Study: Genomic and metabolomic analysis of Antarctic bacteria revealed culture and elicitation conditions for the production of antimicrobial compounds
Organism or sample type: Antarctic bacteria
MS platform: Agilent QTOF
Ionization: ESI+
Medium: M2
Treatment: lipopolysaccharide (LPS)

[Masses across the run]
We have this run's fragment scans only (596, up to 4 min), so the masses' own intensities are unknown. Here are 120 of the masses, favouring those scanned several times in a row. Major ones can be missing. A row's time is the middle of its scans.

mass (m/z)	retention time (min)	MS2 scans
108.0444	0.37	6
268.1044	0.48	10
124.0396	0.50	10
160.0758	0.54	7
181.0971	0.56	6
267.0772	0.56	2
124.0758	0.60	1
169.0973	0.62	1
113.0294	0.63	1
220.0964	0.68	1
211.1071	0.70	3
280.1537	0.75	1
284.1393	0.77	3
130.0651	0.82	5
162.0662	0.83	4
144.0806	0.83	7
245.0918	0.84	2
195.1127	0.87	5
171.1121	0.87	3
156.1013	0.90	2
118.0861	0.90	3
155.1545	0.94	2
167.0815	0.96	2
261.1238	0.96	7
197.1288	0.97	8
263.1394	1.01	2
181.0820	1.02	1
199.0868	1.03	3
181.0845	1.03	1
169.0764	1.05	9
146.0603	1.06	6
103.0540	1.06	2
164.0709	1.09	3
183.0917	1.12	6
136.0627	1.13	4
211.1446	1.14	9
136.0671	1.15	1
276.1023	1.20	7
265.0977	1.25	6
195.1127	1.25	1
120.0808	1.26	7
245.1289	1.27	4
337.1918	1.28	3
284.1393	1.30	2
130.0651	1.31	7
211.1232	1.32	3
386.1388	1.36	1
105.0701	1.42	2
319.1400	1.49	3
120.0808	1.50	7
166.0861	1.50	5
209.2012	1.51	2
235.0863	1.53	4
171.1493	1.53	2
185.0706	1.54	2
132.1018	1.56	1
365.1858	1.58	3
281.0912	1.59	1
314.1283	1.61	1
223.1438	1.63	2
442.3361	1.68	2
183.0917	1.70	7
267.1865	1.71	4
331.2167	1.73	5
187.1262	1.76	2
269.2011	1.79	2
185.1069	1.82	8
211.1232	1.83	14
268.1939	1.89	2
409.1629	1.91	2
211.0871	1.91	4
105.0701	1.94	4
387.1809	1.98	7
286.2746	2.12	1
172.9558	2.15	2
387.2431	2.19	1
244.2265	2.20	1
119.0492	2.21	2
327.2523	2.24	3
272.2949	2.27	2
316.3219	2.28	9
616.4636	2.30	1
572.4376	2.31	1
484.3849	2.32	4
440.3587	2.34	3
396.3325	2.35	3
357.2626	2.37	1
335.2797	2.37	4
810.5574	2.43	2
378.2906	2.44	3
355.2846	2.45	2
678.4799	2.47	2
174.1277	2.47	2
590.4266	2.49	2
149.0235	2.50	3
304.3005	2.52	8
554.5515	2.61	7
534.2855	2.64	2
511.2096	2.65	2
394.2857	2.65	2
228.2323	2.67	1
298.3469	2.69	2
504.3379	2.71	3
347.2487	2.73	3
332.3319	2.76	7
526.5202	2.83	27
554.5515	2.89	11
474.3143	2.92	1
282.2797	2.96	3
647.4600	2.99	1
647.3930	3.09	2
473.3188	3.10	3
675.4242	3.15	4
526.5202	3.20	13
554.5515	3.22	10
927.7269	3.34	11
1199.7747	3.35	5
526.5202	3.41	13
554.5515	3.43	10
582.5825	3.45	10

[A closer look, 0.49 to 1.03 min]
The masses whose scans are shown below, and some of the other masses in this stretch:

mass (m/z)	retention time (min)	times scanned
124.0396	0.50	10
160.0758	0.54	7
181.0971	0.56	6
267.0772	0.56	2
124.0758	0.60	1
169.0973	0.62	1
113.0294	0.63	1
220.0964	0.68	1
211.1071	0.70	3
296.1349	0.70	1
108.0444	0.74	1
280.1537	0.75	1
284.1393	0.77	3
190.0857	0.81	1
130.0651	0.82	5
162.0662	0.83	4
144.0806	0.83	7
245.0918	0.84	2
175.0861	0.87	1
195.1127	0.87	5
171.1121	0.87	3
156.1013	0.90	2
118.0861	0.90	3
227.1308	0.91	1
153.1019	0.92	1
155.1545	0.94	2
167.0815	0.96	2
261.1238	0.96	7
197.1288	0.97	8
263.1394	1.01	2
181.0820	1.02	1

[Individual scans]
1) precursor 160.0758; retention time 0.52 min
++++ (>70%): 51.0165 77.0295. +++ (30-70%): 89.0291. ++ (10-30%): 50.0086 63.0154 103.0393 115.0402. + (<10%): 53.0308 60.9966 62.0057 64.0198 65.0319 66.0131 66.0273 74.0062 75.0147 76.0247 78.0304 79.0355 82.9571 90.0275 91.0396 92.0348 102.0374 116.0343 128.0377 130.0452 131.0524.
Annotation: Ion formula probably C10H10NO+. Much of the strong signal is not assigned to this ion.

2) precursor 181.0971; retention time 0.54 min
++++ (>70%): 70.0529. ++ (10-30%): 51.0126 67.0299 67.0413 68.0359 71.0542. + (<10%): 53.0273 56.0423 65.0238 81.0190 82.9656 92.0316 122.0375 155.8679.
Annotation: Ion formula C9H13N2O2+; adduct and structure open. This scan alone may not settle the call. Confidence 0.93.
Assigned peaks: m/z 67.0299 C3H3N2+

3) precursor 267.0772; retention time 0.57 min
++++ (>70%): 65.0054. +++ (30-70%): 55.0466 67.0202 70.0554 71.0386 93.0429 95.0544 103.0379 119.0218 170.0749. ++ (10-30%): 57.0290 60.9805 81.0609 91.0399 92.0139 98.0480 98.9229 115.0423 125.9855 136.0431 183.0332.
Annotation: Ion formula probably C15H11N2O3+. This scan alone may not settle the call. Much of the strong signal is not assigned to this ion.

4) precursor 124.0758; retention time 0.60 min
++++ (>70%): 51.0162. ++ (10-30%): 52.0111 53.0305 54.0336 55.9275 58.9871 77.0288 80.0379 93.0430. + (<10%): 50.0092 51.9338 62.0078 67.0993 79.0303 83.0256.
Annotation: Ion formula probably C7H10NO+. This scan alone may not settle the call. Much of the strong signal is not assigned to this ion.

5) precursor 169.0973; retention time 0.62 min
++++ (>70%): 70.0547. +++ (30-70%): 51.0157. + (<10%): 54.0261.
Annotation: Ion formula probably C8H13N2O2+. This scan alone may not settle the call. Much of the strong signal is not assigned to this ion.

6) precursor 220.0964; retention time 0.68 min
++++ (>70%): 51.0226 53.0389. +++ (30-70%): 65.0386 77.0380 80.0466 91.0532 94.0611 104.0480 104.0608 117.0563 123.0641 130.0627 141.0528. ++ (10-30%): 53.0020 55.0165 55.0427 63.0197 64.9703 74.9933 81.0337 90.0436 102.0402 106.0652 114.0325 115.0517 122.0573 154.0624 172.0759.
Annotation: Ion formula probably C12H14NO3+. Confidence 0.65.
Assigned peaks: m/z 172.0759 C11H10NO+ loss of CH4O2; m/z 141.0528 C7H9O3+ loss of C5H5N; m/z 106.0652 C7H8N+; m/z 104.0480 C7H6N+; m/z 91.0532 C7H7+; m/z 81.0337 C5H5O+; m/z 77.0380 C6H5+; m/z 65.0386 C5H5+; m/z 55.0165 C3H3O+; m/z 53.0389 C4H5+; m/z 53.0020 C3HO+; m/z 51.0226 C4H3+

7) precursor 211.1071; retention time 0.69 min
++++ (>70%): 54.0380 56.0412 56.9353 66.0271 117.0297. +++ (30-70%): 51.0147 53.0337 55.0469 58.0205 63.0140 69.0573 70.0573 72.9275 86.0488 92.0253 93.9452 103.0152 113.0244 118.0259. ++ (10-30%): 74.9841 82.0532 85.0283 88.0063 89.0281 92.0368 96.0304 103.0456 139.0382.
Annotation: Ion formula probably C10H15N2O3+. This scan alone may not settle the call. Much of the strong signal is not assigned to this ion.

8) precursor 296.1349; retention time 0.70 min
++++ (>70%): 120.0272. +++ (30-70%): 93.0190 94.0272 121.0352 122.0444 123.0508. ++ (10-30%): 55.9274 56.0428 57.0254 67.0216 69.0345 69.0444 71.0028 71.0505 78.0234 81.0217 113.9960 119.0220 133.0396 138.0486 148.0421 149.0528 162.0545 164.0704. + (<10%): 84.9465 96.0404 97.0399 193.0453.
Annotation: Likely N6,N6-Dimethyladenosine, CN(C)c1ncnc2c1ncn2C1OC(CO)C(O)C1O (C12H17N5O4, [M+H]+). This scan alone may not settle the call. Confidence 0.72.
Candidates for C12H17N5O4 [M+H]+, with the chance of each: N6,N6-Dimethyladenosine, CN(C)c1ncnc2c1ncn2C1OC(CO)C(O)C1O, p=72%; none of these, p=28%
Assigned peaks: m/z 164.0704 C9H10NO2+; m/z 162.0545 C9H8NO2+; m/z 133.0396 C7H5N2O+; m/z 97.0399 C4H5N2O+; m/z 71.0505 C4H7O+; m/z 69.0444 C3H5N2+; m/z 69.0345 C4H5O+

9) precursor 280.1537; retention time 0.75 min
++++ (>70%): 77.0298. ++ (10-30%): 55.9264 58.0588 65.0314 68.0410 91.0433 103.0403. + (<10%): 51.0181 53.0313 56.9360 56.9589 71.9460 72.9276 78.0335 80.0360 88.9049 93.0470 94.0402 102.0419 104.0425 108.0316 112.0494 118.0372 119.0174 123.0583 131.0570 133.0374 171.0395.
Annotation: Ion formula probably C13H23NNaO4+. Another ion of the same compound would help confirm this. Much of the strong signal is not assigned to this ion.

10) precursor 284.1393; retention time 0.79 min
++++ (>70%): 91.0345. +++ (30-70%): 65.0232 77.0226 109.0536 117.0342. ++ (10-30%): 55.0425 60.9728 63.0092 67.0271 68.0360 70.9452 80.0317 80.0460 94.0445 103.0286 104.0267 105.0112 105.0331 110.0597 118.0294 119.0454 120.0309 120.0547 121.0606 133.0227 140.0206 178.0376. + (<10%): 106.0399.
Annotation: Ion formula C16H18N3O2+; adduct and structure open. This scan alone may not settle the call.

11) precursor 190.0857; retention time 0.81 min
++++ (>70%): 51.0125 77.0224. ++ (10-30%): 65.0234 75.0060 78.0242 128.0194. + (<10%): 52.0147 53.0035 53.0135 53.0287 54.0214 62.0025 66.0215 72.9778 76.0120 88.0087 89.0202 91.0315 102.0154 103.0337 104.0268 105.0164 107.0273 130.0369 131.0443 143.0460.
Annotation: Ion formula C11H12NO2+; adduct and structure open. This scan alone may not settle the call. Much of the strong signal is not assigned to this ion.

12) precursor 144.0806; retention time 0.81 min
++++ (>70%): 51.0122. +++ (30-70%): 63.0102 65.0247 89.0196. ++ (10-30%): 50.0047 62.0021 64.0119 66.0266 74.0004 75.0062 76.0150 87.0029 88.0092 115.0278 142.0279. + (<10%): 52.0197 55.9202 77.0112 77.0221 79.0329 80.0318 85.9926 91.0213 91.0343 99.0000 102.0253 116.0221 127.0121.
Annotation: Ion formula C10H10N+; adduct and structure open. This scan alone may not settle the call. Much of the strong signal is not assigned to this ion.

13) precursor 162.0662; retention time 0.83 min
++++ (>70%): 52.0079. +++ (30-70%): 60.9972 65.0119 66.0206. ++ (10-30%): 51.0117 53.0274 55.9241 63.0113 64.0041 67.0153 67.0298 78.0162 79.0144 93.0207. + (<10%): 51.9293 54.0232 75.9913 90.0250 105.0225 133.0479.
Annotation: Likely formula C8H7N3O ([M+H]+, ion C8H8N3O+). This scan alone may not settle the call. Confidence 0.76.
Candidates for C8H7N3O [M+H]+, with the chance of each: 1-([1,2,4]triazolo[1,5-a]pyridin-2-yl)ethanone, CC(=O)c1nc2ccccn2n1, p=13%; none of these, p=87%
Assigned peaks: m/z 67.0298 C3H3N2+ loss of C5H5NO; m/z 65.0119 C3HN2+ loss of C5H7NO

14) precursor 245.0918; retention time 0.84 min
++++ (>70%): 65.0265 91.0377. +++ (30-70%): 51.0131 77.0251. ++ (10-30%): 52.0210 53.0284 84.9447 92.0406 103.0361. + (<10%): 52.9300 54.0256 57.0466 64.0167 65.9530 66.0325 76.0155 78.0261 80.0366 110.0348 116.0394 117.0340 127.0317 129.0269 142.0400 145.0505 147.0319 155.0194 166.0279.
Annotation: Candidate ion formulas, none certain: C13H13N2O3+ 0.66. The first would be C13H12N2O3 as [M+H]+. Assuming C13H13N2O3+: peaks explained: 117.0340 C8H5O+, 91.0377 C3H7O3+, 64.0167 C4H2N+. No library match.

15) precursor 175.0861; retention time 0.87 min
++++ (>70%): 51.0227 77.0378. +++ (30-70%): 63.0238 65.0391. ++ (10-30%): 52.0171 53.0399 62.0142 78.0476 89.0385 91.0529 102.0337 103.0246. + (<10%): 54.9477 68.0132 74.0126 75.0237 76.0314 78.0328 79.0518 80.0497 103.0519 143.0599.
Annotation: Likely formula C10H10N2O ([M+H]+, ion C10H11N2O+). Confidence 0.87.
Assigned peaks: m/z 143.0599 C9H7N2+ loss of CH4O; m/z 102.0337 C7H4N+ loss of C3H7NO; m/z 91.0529 C7H7+ loss of C3H4N2O; m/z 89.0385 C7H5+ loss of C3H6N2O; m/z 80.0497 C5H6N+ loss of C5H5NO; m/z 78.0328 C5H4N+ loss of C5H7NO; m/z 77.0378 C6H5+ loss of C4H6N2O; m/z 68.0132 C3H2NO+; m/z 65.0391 C5H5+; m/z 63.0238 C5H3+; m/z 53.0399 C4H5+; m/z 52.0171 C3H2N+; m/z 51.0227 C4H3+

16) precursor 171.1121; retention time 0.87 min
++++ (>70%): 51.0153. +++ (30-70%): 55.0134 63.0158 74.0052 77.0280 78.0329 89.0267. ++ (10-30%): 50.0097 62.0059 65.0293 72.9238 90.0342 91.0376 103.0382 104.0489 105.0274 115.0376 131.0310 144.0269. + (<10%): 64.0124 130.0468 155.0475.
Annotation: Ion formula probably C8H15N2O2+. This scan alone may not settle the call. Much of the strong signal is not assigned to this ion.

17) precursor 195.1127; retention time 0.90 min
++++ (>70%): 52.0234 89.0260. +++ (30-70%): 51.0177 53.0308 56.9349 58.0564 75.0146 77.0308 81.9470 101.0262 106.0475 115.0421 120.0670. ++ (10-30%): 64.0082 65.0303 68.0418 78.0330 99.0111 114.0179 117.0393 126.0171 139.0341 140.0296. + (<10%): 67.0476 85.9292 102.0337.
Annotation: Ion formula probably C10H15N2O2+. This scan alone may not settle the call. Much of the strong signal is not assigned to this ion.

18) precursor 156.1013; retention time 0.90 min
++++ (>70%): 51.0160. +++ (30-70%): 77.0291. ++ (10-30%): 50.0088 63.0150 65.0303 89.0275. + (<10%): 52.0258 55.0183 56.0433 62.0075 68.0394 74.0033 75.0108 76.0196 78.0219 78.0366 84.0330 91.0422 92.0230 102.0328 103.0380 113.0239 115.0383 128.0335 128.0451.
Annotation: Ion formula probably C8H14NO2+. This scan alone may not settle the call. Much of the strong signal is not assigned to this ion.

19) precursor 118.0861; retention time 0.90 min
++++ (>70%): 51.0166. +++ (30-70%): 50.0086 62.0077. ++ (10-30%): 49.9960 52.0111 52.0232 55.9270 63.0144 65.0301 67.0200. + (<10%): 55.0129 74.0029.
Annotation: Ion formula C5H12NO2+; adduct and structure open. This scan alone may not settle the call. Much of the strong signal is not assigned to this ion.

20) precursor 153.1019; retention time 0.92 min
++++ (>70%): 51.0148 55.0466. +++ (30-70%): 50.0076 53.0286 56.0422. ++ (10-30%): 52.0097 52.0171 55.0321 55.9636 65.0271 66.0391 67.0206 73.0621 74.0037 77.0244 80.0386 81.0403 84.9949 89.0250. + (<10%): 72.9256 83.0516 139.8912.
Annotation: Ion formula probably C8H13N2O+. This scan alone may not settle the call. Much of the strong signal is not assigned to this ion.

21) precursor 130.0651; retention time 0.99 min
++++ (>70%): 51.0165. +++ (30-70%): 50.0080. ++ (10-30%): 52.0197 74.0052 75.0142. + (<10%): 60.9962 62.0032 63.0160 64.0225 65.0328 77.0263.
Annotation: Ion formula probably C9H8N+. Much of the strong signal is not assigned to this ion.

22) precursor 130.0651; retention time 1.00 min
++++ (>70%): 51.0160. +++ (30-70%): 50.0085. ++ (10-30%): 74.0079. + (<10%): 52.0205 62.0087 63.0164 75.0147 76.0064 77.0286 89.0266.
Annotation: Ion formula probably C9H8N+. Much of the strong signal is not assigned to this ion.

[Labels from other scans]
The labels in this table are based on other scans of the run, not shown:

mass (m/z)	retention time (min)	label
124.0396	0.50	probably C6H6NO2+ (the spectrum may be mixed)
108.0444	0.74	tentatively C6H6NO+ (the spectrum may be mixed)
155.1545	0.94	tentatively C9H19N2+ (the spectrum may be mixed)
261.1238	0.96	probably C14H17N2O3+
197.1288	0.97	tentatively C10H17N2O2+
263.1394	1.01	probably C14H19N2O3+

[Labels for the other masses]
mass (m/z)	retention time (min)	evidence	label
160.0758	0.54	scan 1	tentatively C10H10NO+ (the spectrum may be mixed)
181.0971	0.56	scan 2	probably C9H13N2O2+
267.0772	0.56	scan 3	tentatively C15H11N2O3+ (the spectrum may be mixed)
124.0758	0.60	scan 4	tentatively C7H10NO+ (the spectrum may be mixed)
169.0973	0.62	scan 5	tentatively C8H13N2O2+ (the spectrum may be mixed)
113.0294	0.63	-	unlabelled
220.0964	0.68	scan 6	tentatively C12H14NO3+
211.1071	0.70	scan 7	tentatively C10H15N2O3+ (the spectrum may be mixed)
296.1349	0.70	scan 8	likely N6,N6-Dimethyladenosine, C12H17N5O4 [M+H]+
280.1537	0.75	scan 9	tentatively C13H23NNaO4+ (the spectrum may be mixed)
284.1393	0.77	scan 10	probably C16H18N3O2+
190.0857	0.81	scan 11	probably C11H12NO2+ (the spectrum may be mixed)
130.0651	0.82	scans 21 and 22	tentatively C9H8N+ (the spectrum may be mixed)
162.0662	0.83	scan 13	probably C8H7N3O [M+H]+
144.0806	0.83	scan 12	probably C10H10N+ (the spectrum may be mixed)
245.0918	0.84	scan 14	unlabelled
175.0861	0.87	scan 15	probably C10H10N2O [M+H]+
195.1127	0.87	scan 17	tentatively C10H15N2O2+ (the spectrum may be mixed)
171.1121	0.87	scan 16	tentatively C8H15N2O2+ (the spectrum may be mixed)
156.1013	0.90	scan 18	tentatively C8H14NO2+ (the spectrum may be mixed)
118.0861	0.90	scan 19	probably C5H12NO2+ (the spectrum may be mixed)
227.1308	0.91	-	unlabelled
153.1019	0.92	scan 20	tentatively C8H13N2O+ (the spectrum may be mixed)
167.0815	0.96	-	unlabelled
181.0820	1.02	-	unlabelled